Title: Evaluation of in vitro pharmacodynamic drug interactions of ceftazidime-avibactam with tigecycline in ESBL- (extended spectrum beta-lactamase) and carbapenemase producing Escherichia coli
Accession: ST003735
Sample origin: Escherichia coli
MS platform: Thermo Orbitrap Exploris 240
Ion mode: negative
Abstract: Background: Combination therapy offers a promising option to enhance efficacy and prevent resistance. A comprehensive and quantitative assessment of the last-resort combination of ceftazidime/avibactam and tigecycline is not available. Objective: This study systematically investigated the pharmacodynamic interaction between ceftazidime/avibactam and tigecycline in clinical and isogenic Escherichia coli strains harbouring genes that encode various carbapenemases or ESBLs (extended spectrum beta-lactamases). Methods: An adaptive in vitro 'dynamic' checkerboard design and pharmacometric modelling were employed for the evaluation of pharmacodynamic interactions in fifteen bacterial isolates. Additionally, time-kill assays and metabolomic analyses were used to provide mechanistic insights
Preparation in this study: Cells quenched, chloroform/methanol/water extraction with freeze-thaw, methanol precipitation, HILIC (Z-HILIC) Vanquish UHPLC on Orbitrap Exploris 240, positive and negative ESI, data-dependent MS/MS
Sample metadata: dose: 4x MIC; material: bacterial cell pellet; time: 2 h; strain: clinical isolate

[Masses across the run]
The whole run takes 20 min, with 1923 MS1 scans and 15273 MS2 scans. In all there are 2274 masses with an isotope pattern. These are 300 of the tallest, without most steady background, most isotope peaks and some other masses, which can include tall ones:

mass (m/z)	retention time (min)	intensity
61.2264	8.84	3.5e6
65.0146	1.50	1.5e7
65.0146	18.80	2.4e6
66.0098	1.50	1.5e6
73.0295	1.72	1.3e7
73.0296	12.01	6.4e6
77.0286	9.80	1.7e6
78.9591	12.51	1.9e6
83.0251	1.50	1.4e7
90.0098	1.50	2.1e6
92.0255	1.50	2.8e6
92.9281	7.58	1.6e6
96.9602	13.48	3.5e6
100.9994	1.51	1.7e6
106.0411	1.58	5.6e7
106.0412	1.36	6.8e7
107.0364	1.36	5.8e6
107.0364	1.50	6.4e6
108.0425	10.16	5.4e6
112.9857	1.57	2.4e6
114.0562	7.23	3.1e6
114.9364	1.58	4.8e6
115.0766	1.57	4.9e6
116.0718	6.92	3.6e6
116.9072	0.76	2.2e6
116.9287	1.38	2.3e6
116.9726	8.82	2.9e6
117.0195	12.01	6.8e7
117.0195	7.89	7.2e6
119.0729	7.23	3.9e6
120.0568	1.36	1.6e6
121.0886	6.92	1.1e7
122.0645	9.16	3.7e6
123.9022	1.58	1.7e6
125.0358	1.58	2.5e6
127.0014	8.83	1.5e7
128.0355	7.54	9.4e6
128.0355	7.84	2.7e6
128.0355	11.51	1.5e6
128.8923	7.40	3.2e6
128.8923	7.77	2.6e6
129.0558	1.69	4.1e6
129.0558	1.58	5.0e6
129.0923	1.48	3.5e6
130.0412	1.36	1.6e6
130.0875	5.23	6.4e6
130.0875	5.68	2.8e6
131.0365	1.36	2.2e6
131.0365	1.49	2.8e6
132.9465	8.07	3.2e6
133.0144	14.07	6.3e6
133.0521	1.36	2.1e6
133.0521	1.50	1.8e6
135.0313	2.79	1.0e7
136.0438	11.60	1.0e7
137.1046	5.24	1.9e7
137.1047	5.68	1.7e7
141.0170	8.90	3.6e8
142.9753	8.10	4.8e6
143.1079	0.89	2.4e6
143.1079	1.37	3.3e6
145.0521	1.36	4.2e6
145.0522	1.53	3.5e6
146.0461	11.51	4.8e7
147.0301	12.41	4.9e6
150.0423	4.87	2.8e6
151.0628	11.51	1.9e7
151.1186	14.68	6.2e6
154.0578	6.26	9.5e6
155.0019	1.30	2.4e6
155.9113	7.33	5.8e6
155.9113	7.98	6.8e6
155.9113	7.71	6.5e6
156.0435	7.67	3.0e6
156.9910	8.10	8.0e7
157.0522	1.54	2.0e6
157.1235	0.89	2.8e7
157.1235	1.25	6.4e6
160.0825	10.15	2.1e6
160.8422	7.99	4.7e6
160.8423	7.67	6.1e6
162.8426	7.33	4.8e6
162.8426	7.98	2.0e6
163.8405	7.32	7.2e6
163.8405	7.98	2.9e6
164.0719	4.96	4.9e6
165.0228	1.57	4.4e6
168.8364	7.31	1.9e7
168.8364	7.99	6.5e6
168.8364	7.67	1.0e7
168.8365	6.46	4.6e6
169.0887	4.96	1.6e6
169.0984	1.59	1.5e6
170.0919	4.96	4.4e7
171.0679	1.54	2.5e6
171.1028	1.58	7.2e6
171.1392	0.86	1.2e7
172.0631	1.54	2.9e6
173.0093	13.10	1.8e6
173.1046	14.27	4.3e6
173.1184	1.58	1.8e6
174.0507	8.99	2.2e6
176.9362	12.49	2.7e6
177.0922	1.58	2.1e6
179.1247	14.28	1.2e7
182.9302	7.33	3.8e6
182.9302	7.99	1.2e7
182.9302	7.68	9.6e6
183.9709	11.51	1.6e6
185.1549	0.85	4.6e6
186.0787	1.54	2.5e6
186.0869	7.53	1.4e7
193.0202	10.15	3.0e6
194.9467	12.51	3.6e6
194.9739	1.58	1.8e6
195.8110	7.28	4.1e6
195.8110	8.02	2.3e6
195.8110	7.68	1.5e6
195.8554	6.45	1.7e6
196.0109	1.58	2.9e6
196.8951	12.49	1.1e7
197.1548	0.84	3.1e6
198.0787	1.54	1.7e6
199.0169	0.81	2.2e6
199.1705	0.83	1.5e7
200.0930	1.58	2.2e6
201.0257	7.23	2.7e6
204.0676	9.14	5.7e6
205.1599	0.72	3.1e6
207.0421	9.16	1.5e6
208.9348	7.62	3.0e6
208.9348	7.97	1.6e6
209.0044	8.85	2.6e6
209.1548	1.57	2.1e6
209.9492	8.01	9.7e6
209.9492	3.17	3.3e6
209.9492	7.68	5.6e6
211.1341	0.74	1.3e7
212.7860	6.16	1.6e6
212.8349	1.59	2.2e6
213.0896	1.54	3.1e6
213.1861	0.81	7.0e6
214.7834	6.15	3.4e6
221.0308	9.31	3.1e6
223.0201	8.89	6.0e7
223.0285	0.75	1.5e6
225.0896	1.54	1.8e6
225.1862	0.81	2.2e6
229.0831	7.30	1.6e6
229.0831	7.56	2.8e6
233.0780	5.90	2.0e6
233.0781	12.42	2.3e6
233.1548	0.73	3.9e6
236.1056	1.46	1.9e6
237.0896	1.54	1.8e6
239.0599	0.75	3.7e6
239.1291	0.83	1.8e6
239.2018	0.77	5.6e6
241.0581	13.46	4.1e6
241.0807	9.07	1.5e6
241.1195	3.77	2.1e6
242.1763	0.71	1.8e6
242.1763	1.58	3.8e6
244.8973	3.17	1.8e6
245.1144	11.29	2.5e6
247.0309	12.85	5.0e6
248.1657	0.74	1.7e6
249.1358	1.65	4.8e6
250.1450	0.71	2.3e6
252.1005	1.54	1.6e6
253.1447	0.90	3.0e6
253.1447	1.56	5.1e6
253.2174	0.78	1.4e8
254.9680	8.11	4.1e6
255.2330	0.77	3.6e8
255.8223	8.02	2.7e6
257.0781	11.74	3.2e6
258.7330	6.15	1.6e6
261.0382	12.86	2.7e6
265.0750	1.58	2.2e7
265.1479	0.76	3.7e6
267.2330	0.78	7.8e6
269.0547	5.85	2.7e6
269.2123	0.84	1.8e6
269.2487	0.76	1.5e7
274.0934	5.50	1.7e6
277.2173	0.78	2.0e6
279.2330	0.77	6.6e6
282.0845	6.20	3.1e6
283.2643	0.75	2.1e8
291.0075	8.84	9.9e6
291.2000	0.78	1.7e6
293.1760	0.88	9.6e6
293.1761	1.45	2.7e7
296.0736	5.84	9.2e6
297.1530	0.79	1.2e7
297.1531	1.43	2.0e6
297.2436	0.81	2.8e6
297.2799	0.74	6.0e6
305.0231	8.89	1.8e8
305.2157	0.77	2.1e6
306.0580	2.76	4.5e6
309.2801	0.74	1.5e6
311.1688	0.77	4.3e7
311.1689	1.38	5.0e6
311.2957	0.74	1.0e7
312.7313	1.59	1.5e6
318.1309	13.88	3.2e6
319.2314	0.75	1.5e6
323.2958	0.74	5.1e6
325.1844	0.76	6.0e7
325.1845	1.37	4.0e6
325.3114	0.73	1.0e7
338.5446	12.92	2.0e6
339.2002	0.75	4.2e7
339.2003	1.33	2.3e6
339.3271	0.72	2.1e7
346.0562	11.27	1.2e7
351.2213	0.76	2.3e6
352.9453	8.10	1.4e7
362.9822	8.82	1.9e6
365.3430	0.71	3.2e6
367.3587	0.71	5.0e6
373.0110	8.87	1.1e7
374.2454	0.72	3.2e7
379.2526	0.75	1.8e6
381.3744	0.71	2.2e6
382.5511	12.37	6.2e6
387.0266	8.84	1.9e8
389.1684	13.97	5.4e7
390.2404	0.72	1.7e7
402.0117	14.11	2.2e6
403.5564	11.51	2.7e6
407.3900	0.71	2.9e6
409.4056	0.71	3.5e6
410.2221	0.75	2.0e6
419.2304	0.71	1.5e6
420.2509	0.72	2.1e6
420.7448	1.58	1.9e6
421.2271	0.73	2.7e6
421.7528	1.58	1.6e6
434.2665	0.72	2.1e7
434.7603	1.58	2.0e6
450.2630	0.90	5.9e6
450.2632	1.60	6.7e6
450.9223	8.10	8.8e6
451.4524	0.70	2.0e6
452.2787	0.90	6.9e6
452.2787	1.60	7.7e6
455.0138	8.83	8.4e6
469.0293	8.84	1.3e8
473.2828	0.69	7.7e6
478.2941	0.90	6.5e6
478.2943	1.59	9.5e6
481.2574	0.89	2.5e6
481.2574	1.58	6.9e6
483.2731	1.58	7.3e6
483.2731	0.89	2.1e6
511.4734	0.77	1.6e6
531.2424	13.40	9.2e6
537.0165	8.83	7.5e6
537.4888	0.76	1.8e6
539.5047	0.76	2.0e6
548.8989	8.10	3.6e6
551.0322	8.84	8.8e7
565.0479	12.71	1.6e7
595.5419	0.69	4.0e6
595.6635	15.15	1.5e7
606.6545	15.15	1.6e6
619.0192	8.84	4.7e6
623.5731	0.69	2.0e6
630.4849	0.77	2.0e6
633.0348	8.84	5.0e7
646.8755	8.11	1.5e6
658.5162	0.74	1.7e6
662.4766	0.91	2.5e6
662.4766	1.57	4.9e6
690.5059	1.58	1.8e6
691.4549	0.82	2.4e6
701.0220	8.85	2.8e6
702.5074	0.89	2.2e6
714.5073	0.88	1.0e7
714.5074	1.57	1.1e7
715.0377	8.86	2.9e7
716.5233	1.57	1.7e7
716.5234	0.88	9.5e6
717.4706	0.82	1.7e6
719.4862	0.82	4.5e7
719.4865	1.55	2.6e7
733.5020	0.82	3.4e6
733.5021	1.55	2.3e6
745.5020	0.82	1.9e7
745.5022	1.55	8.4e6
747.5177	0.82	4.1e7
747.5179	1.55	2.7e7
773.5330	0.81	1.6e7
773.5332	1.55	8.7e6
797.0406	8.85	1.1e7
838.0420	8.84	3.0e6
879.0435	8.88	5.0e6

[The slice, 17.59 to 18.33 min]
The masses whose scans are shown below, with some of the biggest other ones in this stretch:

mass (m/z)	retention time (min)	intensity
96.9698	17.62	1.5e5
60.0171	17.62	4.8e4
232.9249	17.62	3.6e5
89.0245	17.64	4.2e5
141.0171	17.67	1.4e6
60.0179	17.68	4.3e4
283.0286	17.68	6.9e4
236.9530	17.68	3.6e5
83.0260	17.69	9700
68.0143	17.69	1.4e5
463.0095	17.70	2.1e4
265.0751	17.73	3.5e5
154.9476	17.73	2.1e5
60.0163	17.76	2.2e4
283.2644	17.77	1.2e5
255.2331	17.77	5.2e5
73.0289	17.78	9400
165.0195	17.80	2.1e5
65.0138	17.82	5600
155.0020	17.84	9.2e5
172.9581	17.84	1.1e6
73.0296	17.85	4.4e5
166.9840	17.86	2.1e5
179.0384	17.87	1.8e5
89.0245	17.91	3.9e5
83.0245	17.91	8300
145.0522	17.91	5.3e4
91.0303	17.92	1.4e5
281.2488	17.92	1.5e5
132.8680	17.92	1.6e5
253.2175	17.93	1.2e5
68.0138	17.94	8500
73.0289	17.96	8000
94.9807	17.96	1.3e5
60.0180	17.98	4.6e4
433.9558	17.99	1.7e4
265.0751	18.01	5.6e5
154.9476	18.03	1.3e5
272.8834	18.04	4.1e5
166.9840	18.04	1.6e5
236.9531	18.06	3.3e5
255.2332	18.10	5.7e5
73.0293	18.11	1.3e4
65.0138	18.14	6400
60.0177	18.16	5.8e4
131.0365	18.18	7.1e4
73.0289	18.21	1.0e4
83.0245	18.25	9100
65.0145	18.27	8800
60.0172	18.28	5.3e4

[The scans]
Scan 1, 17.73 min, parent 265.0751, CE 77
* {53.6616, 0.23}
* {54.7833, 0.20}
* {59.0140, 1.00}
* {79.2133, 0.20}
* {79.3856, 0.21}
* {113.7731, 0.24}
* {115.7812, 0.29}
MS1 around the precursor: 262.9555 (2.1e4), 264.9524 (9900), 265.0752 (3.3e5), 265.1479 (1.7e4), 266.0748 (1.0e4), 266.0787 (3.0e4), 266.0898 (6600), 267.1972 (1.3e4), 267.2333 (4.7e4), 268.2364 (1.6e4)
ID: Composition C10H17O6S-; not identified further. This scan alone may not settle the call. Some main peaks are unassigned, so the spectrum may be mixed.

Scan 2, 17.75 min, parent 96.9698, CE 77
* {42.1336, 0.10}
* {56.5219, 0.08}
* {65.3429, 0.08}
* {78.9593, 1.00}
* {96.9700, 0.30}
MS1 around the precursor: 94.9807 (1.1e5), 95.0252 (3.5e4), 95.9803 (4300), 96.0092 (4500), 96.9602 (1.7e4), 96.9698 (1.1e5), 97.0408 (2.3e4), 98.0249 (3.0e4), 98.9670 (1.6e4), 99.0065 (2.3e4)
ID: Ion formula probably CH2ClO3-. This scan alone may not settle the call.
Chance of each structure for CH3ClO3 [M-H]-:
chloromethanetriol, OC(O)(O)Cl 0.30
something else 0.70
Peak assignments:
m/z 78.9593 CClO2- (H2O lost)
m/z 96.9700 CH2ClO3- (precursor)

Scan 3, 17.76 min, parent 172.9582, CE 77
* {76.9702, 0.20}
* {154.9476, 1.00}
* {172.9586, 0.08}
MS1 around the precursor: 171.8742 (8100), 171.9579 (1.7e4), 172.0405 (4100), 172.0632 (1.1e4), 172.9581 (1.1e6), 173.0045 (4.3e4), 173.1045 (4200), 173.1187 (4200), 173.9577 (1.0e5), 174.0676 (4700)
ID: Reads as inorganic or metal-containing ion.

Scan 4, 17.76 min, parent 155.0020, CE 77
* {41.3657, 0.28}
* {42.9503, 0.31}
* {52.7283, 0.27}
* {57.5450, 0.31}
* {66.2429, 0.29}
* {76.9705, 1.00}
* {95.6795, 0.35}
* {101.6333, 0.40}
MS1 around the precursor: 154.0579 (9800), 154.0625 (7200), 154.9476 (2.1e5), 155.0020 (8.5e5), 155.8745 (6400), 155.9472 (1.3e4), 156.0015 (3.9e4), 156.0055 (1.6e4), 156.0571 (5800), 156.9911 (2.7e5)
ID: Composition C3H7O5S-; not identified further. This scan alone may not settle the call.

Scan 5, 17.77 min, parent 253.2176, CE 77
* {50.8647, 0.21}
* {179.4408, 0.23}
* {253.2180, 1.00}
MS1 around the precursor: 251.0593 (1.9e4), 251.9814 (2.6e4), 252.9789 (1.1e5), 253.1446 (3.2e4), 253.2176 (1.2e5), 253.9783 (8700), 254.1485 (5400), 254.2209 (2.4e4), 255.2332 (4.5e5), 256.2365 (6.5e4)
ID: Composition C16H29O2-; not identified further. This scan alone may not settle the call. The spectrum may be mixed.

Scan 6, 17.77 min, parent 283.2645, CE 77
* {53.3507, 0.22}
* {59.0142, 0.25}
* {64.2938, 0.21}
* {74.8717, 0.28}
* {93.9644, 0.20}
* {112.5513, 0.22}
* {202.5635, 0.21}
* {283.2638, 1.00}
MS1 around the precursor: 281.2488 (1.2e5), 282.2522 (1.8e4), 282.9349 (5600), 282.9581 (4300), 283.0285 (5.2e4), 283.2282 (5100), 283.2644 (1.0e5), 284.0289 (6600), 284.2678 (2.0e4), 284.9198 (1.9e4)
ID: Composition C18H35O2-; not identified further. This scan alone may not settle the call. Some main peaks are unassigned, so the spectrum may be mixed.

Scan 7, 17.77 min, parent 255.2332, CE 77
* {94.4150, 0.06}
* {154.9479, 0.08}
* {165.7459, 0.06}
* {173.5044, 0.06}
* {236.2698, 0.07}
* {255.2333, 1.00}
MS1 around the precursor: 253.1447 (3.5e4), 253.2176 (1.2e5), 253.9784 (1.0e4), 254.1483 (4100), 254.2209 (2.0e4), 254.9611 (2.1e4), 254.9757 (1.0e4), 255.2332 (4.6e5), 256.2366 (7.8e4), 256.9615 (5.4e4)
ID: Composition C16H31O2-; not identified further. This scan alone may not settle the call.

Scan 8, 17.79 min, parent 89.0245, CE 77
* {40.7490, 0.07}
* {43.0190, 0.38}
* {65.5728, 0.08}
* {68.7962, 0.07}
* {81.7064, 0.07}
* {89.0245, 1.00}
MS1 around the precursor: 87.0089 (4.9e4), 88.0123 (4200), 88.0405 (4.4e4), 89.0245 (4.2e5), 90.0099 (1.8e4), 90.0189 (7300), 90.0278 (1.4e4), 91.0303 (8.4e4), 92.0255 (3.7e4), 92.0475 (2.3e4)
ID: Composition C3H5O3-; not identified further. This scan alone may not settle the call.
Peak assignments:
m/z 43.0190 C2H3O- (CH2O2 lost)
m/z 89.0245 C3H5O3- (precursor)

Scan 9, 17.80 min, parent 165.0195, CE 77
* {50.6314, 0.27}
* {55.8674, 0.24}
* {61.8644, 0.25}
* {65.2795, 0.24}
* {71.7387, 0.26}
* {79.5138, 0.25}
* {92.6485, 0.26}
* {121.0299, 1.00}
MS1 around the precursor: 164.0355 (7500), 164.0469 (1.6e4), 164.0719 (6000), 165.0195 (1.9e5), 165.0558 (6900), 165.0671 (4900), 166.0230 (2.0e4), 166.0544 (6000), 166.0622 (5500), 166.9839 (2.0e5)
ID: Composition C8H5O4-; not identified further. This scan alone may not settle the call. Some main peaks are unassigned, so the spectrum may be mixed.

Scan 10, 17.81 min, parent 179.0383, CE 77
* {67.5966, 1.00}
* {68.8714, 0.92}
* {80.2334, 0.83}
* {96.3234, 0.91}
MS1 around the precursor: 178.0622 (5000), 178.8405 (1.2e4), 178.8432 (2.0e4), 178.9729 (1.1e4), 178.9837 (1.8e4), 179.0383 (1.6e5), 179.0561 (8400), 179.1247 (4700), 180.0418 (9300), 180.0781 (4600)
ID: Ion formula probably C6H11O4S-. This scan alone may not settle the call. Some main peaks are unassigned, so the spectrum may be mixed.

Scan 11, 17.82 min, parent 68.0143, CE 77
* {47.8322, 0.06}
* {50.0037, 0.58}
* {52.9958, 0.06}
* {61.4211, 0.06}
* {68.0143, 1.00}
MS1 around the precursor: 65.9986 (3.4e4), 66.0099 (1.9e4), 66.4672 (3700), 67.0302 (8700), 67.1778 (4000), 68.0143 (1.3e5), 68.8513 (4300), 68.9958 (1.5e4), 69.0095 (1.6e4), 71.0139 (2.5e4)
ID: Ion C3H2NO-, likely [M-H]- of C3H3NO; structure open. This scan alone may not settle the call.
Peak assignments:
m/z 50.0037 C3N- (H2O lost)
m/z 68.0143 C3H2NO- (precursor)

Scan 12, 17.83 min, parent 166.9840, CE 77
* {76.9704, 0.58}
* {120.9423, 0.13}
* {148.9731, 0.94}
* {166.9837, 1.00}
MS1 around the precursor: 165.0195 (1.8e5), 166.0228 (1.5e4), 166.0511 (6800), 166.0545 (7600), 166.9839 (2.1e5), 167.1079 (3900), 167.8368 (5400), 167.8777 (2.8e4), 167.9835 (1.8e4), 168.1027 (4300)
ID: Reads as inorganic or metal-containing ion.

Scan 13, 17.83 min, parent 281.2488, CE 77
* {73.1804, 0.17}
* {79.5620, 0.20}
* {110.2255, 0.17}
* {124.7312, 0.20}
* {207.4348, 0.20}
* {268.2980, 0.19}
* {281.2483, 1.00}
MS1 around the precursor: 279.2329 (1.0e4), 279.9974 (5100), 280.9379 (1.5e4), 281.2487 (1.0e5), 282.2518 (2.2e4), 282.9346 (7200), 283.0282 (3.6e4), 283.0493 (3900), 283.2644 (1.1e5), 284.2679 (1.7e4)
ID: Composition C18H33O2-; not identified further. This scan alone may not settle the call. Some main peaks are unassigned, so the spectrum may be mixed.

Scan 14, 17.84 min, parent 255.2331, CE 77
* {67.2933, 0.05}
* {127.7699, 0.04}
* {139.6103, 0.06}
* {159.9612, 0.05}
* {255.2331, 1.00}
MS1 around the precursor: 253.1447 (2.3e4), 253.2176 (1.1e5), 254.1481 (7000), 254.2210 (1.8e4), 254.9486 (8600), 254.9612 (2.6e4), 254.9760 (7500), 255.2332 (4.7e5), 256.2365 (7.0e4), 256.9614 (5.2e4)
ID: Composition C16H31O2-; not identified further. This scan alone may not settle the call.

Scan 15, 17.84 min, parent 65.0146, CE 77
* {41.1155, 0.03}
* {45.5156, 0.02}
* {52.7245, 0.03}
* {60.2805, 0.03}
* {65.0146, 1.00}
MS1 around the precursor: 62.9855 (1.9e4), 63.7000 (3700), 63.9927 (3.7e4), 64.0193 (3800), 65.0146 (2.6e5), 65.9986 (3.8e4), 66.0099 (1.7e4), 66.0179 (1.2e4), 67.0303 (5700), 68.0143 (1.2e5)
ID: Composition C3HN2-; not identified further. This scan alone may not settle the call.

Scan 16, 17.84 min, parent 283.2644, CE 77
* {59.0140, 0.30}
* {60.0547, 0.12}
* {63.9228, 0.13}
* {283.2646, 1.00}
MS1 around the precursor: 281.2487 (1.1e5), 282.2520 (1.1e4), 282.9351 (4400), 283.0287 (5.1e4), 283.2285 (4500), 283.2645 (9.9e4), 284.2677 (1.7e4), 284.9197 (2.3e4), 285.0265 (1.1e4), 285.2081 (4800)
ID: Ion C18H35O2-, likely [M-H]- of C18H36O2; structure open.
Chance of each structure for C18H36O2 [M-H]-:
Palmityl acetate, CCCCCCCCCCCCCCCCOC(C)=O 0.28
something else 0.72
Peak assignments:
m/z 59.0140 C2H3O2-
m/z 283.2646 C18H35O2- (precursor)

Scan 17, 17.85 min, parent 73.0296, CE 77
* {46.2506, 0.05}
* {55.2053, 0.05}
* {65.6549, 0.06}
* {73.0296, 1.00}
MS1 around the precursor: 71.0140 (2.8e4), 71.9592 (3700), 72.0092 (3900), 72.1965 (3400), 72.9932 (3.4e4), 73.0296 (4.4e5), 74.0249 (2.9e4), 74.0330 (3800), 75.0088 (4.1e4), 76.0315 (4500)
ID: Ion formula probably C3H5O2-. This scan alone may not settle the call.

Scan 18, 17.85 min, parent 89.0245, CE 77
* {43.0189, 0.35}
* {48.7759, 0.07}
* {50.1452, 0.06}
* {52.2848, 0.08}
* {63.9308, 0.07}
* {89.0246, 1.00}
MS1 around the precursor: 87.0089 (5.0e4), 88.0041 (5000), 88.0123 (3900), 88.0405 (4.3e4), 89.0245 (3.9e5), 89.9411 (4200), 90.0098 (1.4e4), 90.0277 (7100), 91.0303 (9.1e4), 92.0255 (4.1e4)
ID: Composition C3H5O3-; not identified further. This scan alone may not settle the call.
Peak assignments:
m/z 43.0189 C2H3O- (CH2O2 lost)
m/z 89.0246 C3H5O3- (precursor)

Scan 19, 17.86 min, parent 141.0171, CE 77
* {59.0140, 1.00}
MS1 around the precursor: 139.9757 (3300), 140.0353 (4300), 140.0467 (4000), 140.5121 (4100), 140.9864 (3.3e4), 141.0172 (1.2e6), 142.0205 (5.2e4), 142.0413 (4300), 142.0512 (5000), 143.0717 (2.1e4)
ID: Ion formula probably C4H6NaO4-. This ion alone may not settle the call.
Peak assignments:
m/z 59.0140 C2H3O2- (C2H3NaO2 lost)

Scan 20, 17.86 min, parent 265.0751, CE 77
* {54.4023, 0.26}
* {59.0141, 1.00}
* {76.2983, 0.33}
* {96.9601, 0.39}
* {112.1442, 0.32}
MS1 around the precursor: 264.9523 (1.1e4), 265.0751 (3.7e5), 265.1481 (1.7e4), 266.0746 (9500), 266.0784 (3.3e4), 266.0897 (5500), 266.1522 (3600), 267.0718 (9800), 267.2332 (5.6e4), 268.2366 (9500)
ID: Ion formula probably C10H17O6S-.
Peak assignments:
m/z 59.0141 C2H3O2-
m/z 96.9601 HO4S-

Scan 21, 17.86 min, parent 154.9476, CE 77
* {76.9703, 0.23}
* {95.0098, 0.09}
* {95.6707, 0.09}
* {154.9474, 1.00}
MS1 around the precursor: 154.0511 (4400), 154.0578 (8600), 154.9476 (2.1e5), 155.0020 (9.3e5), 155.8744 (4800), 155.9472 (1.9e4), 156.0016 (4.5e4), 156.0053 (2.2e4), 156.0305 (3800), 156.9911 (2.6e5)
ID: Ion formula probably C2H3O4S2-. This scan alone may not settle the call. The spectrum may be mixed.
Peak assignments:
m/z 76.9703 CHO2S- (CH2O2S lost)
m/z 154.9474 C2H3O4S2- (precursor)

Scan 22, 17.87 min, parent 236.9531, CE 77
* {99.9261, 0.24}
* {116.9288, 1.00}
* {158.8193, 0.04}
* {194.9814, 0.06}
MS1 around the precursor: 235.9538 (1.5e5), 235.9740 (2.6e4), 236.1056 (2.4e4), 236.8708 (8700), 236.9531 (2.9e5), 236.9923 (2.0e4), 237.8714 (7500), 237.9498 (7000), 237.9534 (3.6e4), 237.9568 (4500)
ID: Reads as inorganic or metal-containing ion. This scan alone may not settle the call.

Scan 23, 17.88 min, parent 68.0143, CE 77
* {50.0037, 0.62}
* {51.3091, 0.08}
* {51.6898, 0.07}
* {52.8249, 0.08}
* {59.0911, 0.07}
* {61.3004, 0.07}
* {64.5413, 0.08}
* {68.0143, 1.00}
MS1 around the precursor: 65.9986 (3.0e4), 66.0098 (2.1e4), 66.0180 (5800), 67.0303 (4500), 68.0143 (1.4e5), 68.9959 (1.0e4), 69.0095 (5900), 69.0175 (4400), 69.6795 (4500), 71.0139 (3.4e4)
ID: Ion C3H2NO-, likely [M-H]- of C3H3NO; structure open.
Peak assignments:
m/z 50.0037 C3N- (H2O lost)
m/z 68.0143 C3H2NO- (precursor)

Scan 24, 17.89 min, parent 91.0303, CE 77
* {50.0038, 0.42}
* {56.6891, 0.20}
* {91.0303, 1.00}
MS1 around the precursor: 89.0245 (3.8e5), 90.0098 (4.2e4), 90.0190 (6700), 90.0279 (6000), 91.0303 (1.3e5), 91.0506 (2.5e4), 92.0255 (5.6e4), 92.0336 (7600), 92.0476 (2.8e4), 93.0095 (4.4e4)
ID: Ion C5H3N2-, likely [M-H]- of C5H4N2; structure open. This scan alone may not settle the call.
Chance of each structure for C5H4N2 [M-H]-:
Pyrrole-2-carbonitrile, N#Cc1ccc[nH]1 0.30
1H-pyrrole-3-carbonitrile, N#Cc1cc[nH]c1 0.05
something else 0.65
Peak assignments:
m/z 50.0038 C3N- (C2H3N lost)
m/z 91.0303 C5H3N2- (precursor)

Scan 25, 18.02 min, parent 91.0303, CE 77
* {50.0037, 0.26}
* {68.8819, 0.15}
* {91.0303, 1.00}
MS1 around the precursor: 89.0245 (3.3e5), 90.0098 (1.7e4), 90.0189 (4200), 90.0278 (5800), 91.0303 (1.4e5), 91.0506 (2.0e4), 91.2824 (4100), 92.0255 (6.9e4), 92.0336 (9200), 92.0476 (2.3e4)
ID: Ion C5H3N2-, likely [M-H]- of C5H4N2; structure open. This scan alone may not settle the call.
Chance of each structure for C5H4N2 [M-H]-:
Pyrrole-2-carbonitrile, N#Cc1ccc[nH]1 0.31
1H-pyrrole-3-carbonitrile, N#Cc1cc[nH]c1 0.05
pent-2-enedinitrile, N#CC=CCC#N 0.03
something else 0.61
Peak assignments:
m/z 50.0037 C3N- (C2H3N lost)
m/z 91.0303 C5H3N2- (precursor)

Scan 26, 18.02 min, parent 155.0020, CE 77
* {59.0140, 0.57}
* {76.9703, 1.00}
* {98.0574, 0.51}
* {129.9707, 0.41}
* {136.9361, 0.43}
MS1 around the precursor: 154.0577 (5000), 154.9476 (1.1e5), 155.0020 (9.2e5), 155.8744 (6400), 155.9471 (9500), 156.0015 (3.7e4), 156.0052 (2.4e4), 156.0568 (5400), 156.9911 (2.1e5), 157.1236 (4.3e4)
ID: Ion formula probably C3H7O5S-.
Chance of each structure for C3H8O5S [M-H]-:
methyl 2,2-dihydroxyethanesulfonate, COS(=O)(=O)CC(O)O 0.07
2-hydroxypropan-2-yl hydrogen sulfate, CC(C)(O)OS(=O)(=O)O 0.04
something else 0.89
Peak assignments:
m/z 59.0140 C2H3O2- (CH4O3S lost)
m/z 76.9703 CHO2S- (C2H6O3 lost)

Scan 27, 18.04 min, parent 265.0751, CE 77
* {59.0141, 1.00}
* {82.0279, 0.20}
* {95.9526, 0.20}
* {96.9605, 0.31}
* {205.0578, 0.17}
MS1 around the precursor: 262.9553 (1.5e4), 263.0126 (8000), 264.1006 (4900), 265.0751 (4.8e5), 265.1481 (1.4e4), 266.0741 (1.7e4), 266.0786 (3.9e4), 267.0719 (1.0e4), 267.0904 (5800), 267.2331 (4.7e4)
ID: Ion formula probably C10H17O6S-.
Peak assignments:
m/z 59.0141 C2H3O2-
m/z 96.9605 HO4S-

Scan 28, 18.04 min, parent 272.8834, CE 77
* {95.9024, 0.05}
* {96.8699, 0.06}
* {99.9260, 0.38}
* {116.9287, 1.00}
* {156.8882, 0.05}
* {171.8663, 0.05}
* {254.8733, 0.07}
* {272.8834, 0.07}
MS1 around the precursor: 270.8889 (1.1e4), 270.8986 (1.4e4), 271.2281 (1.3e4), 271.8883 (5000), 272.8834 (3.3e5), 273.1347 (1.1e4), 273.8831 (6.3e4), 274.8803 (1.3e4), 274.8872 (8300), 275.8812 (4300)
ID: Reads as inorganic or metal-containing ion. This scan alone may not settle the call.

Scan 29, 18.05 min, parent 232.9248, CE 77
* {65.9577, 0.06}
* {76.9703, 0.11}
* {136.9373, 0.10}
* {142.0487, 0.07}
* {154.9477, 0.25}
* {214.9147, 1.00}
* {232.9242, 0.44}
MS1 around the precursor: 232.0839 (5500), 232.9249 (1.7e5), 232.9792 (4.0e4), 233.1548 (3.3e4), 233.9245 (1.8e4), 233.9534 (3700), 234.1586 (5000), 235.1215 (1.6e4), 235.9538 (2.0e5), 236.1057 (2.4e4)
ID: Reads as inorganic or metal-containing ion.

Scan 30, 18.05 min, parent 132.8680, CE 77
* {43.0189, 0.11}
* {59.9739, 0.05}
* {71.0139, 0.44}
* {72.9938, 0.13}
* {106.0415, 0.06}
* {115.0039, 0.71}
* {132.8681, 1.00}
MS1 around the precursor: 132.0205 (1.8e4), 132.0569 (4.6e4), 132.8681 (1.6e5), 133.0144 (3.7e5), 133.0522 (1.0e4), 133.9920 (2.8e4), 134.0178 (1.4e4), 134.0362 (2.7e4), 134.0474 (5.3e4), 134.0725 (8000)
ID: No confident formula. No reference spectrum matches. The spectrum may be mixed.

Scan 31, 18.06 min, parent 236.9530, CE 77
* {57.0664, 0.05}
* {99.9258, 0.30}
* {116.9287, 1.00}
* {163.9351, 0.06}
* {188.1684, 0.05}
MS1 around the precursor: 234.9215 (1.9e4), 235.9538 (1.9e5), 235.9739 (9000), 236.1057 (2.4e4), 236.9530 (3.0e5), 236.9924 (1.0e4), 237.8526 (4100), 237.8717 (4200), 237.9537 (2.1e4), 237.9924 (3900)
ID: Reads as inorganic or metal-containing ion.

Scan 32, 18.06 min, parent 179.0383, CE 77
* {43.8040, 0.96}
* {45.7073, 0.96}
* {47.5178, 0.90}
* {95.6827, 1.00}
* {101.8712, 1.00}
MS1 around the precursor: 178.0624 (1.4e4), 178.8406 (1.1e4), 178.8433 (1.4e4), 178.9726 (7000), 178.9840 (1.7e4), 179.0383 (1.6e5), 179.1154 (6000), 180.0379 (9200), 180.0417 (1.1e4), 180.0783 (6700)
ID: Ion formula probably C6H11O4S-. This scan alone may not settle the call. Some main peaks are unassigned, so the spectrum may be mixed.

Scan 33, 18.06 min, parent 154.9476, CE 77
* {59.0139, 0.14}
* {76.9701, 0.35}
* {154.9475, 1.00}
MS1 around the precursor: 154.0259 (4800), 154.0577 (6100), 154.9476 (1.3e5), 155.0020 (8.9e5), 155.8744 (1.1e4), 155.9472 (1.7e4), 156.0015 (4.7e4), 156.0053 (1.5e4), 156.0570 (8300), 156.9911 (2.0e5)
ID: Ion formula probably C2H3O4S2-. This scan alone may not settle the call. The spectrum may be mixed.
Peak assignments:
m/z 59.0139 C2H3O2- (O2S2 lost)
m/z 76.9701 CHO2S- (CH2O2S lost)
m/z 154.9475 C2H3O4S2- (precursor)

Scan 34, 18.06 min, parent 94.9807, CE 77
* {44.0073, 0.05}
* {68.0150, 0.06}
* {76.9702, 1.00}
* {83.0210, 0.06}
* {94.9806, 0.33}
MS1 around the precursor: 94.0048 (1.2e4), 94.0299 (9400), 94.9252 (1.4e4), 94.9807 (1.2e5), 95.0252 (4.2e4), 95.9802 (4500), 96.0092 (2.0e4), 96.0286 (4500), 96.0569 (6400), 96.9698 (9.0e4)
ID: Composition CH3O3S-; not identified further. This scan alone may not settle the call.
Chance of each structure for CH4O3S [M-H]-:
Methanesulfonic acid, CS(=O)(=O)O 0.26
C=S(=O)(O)O 0.04
hydroperoxysulfanylmethanol, OCSOO 0.04
something else 0.66
Peak assignments:
m/z 76.9702 CHO2S- (H2O lost)
m/z 94.9806 CH3O3S- (precursor)

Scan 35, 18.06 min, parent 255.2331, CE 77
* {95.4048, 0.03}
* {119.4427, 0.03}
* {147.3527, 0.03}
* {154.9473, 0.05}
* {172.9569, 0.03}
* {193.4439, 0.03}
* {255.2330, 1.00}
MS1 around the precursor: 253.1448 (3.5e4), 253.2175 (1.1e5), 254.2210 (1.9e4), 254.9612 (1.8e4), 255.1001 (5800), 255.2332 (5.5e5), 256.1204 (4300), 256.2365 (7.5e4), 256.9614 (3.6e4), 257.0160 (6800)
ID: Ion C16H31O2-, likely [M-H]- of C16H32O2; structure open.

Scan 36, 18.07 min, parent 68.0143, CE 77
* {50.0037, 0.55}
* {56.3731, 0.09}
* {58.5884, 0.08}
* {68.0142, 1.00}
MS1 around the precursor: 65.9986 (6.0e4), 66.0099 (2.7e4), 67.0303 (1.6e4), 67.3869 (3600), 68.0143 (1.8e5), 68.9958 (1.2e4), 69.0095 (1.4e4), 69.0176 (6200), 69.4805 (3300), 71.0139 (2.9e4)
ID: Ion C3H2NO-, likely [M-H]- of C3H3NO; structure open. This scan alone may not settle the call.
Peak assignments:
m/z 50.0037 C3N- (H2O lost)
m/z 68.0142 C3H2NO- (precursor)

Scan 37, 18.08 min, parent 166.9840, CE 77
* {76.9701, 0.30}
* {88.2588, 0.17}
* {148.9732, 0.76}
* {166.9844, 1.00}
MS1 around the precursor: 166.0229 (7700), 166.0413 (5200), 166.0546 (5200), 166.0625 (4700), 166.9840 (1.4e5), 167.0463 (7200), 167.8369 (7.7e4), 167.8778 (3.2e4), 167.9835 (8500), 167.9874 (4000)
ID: Reads as inorganic or metal-containing ion.

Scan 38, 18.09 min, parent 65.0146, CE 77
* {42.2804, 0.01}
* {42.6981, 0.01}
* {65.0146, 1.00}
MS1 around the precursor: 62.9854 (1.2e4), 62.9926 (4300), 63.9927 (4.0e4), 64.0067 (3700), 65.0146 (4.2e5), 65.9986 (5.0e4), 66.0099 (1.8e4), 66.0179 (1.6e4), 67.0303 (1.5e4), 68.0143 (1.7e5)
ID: Ion formula probably C3HN2-. This scan alone may not settle the call.

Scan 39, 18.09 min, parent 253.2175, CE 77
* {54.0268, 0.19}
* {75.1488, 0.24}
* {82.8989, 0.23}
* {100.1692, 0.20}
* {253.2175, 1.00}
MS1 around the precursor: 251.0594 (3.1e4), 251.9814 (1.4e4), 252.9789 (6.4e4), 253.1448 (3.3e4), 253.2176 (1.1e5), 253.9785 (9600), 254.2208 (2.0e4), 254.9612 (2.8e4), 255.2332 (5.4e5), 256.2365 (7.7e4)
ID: Composition C16H29O2-; not identified further. This scan alone may not settle the call.

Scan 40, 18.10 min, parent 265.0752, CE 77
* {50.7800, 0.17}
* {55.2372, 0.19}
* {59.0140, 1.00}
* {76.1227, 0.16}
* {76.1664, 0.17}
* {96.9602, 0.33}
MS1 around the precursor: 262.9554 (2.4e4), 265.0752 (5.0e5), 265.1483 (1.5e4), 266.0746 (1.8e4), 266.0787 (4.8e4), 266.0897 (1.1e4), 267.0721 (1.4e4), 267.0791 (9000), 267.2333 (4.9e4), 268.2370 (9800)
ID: Composition C10H17O6S-; not identified further. This scan alone may not settle the call.
Peak assignments:
m/z 59.0140 C2H3O2-
m/z 96.9602 HO4S-

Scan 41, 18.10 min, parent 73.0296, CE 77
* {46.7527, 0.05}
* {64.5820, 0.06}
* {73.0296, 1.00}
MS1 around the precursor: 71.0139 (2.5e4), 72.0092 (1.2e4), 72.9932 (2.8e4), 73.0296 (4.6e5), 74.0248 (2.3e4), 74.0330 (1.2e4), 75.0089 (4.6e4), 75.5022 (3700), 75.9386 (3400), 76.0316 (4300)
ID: Composition C3H5O2-; not identified further. This scan alone may not settle the call.

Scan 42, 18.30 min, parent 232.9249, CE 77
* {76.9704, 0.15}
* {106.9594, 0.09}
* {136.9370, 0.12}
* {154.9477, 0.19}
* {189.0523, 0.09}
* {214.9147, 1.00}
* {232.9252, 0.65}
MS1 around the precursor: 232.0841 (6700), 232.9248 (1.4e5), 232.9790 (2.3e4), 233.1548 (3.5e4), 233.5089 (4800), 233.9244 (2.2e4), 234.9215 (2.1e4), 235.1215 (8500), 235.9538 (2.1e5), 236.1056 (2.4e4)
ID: Reads as inorganic or metal-containing ion.

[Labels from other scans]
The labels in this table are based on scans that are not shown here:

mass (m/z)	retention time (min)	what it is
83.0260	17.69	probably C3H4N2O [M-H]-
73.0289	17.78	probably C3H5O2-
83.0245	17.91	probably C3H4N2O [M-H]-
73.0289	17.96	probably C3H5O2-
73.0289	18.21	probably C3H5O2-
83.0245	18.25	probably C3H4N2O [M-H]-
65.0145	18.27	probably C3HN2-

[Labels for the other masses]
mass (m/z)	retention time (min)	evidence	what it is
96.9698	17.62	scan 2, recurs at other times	tentatively CH2ClO3- (perhaps background, or a peak's tail)
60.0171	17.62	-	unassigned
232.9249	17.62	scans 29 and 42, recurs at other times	probably an inorganic or metal-containing ion (perhaps background, or a peak's tail)
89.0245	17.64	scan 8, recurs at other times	probably C3H5O3- (perhaps background, or a peak's tail)
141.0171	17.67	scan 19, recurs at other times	tentatively C4H6NaO4- (perhaps background, or a peak's tail)
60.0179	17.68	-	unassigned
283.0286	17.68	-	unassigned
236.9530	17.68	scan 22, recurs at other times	probably an inorganic or metal-containing ion (perhaps background, or a peak's tail)
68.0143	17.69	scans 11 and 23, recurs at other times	probably C3H3NO [M-H]- (perhaps background, or a peak's tail)
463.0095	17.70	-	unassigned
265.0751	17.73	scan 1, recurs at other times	probably C10H17O6S- (the spectrum may be mixed) (perhaps background, or a peak's tail)
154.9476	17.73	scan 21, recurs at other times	tentatively C2H3O4S2- (the spectrum may be mixed) (perhaps background, or a peak's tail)
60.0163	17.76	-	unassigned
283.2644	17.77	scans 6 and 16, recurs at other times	probably C18H36O2 [M-H]- (perhaps background, or a peak's tail)
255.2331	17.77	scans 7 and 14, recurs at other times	probably C16H31O2- (perhaps background, or a peak's tail)
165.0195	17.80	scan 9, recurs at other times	probably C8H5O4- (the spectrum may be mixed) (perhaps background, or a peak's tail)
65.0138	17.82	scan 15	probably C3HN2-
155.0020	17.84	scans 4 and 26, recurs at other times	probably C3H7O5S- (perhaps background, or a peak's tail)
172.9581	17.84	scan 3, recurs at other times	probably an inorganic or metal-containing ion (perhaps background, or a peak's tail)
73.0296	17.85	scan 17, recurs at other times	tentatively C3H5O2- (perhaps background, or a peak's tail)
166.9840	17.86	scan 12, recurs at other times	probably an inorganic or metal-containing ion (perhaps background, or a peak's tail)
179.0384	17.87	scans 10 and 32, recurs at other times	tentatively C6H11O4S- (the spectrum may be mixed) (perhaps background, or a peak's tail)
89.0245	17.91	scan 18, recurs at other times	probably C3H5O3- (perhaps background, or a peak's tail)
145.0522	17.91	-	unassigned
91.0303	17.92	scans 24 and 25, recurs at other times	probably C5H4N2 [M-H]- (perhaps background, or a peak's tail)
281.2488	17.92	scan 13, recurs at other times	probably C18H33O2- (the spectrum may be mixed) (perhaps background, or a peak's tail)
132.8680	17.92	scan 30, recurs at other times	unassigned (perhaps background, or a peak's tail)
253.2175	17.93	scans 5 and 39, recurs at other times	probably C16H29O2- (the spectrum may be mixed) (perhaps background, or a peak's tail)
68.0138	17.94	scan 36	probably C3H3NO [M-H]-
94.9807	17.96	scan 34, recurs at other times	probably CH3O3S- (perhaps background, or a peak's tail)
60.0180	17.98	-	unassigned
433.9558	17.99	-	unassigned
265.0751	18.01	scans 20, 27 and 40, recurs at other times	tentatively C10H17O6S- (perhaps background, or a peak's tail)
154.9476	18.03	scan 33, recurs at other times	tentatively C2H3O4S2- (the spectrum may be mixed) (perhaps background, or a peak's tail)
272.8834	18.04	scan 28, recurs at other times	probably an inorganic or metal-containing ion (perhaps background, or a peak's tail)
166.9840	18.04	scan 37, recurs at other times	probably an inorganic or metal-containing ion (perhaps background, or a peak's tail)
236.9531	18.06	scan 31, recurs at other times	probably an inorganic or metal-containing ion (perhaps background, or a peak's tail)
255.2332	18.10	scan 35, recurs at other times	probably C16H32O2 [M-H]- (perhaps background, or a peak's tail)
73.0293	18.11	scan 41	probably C3H5O2-
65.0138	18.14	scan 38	tentatively C3HN2-
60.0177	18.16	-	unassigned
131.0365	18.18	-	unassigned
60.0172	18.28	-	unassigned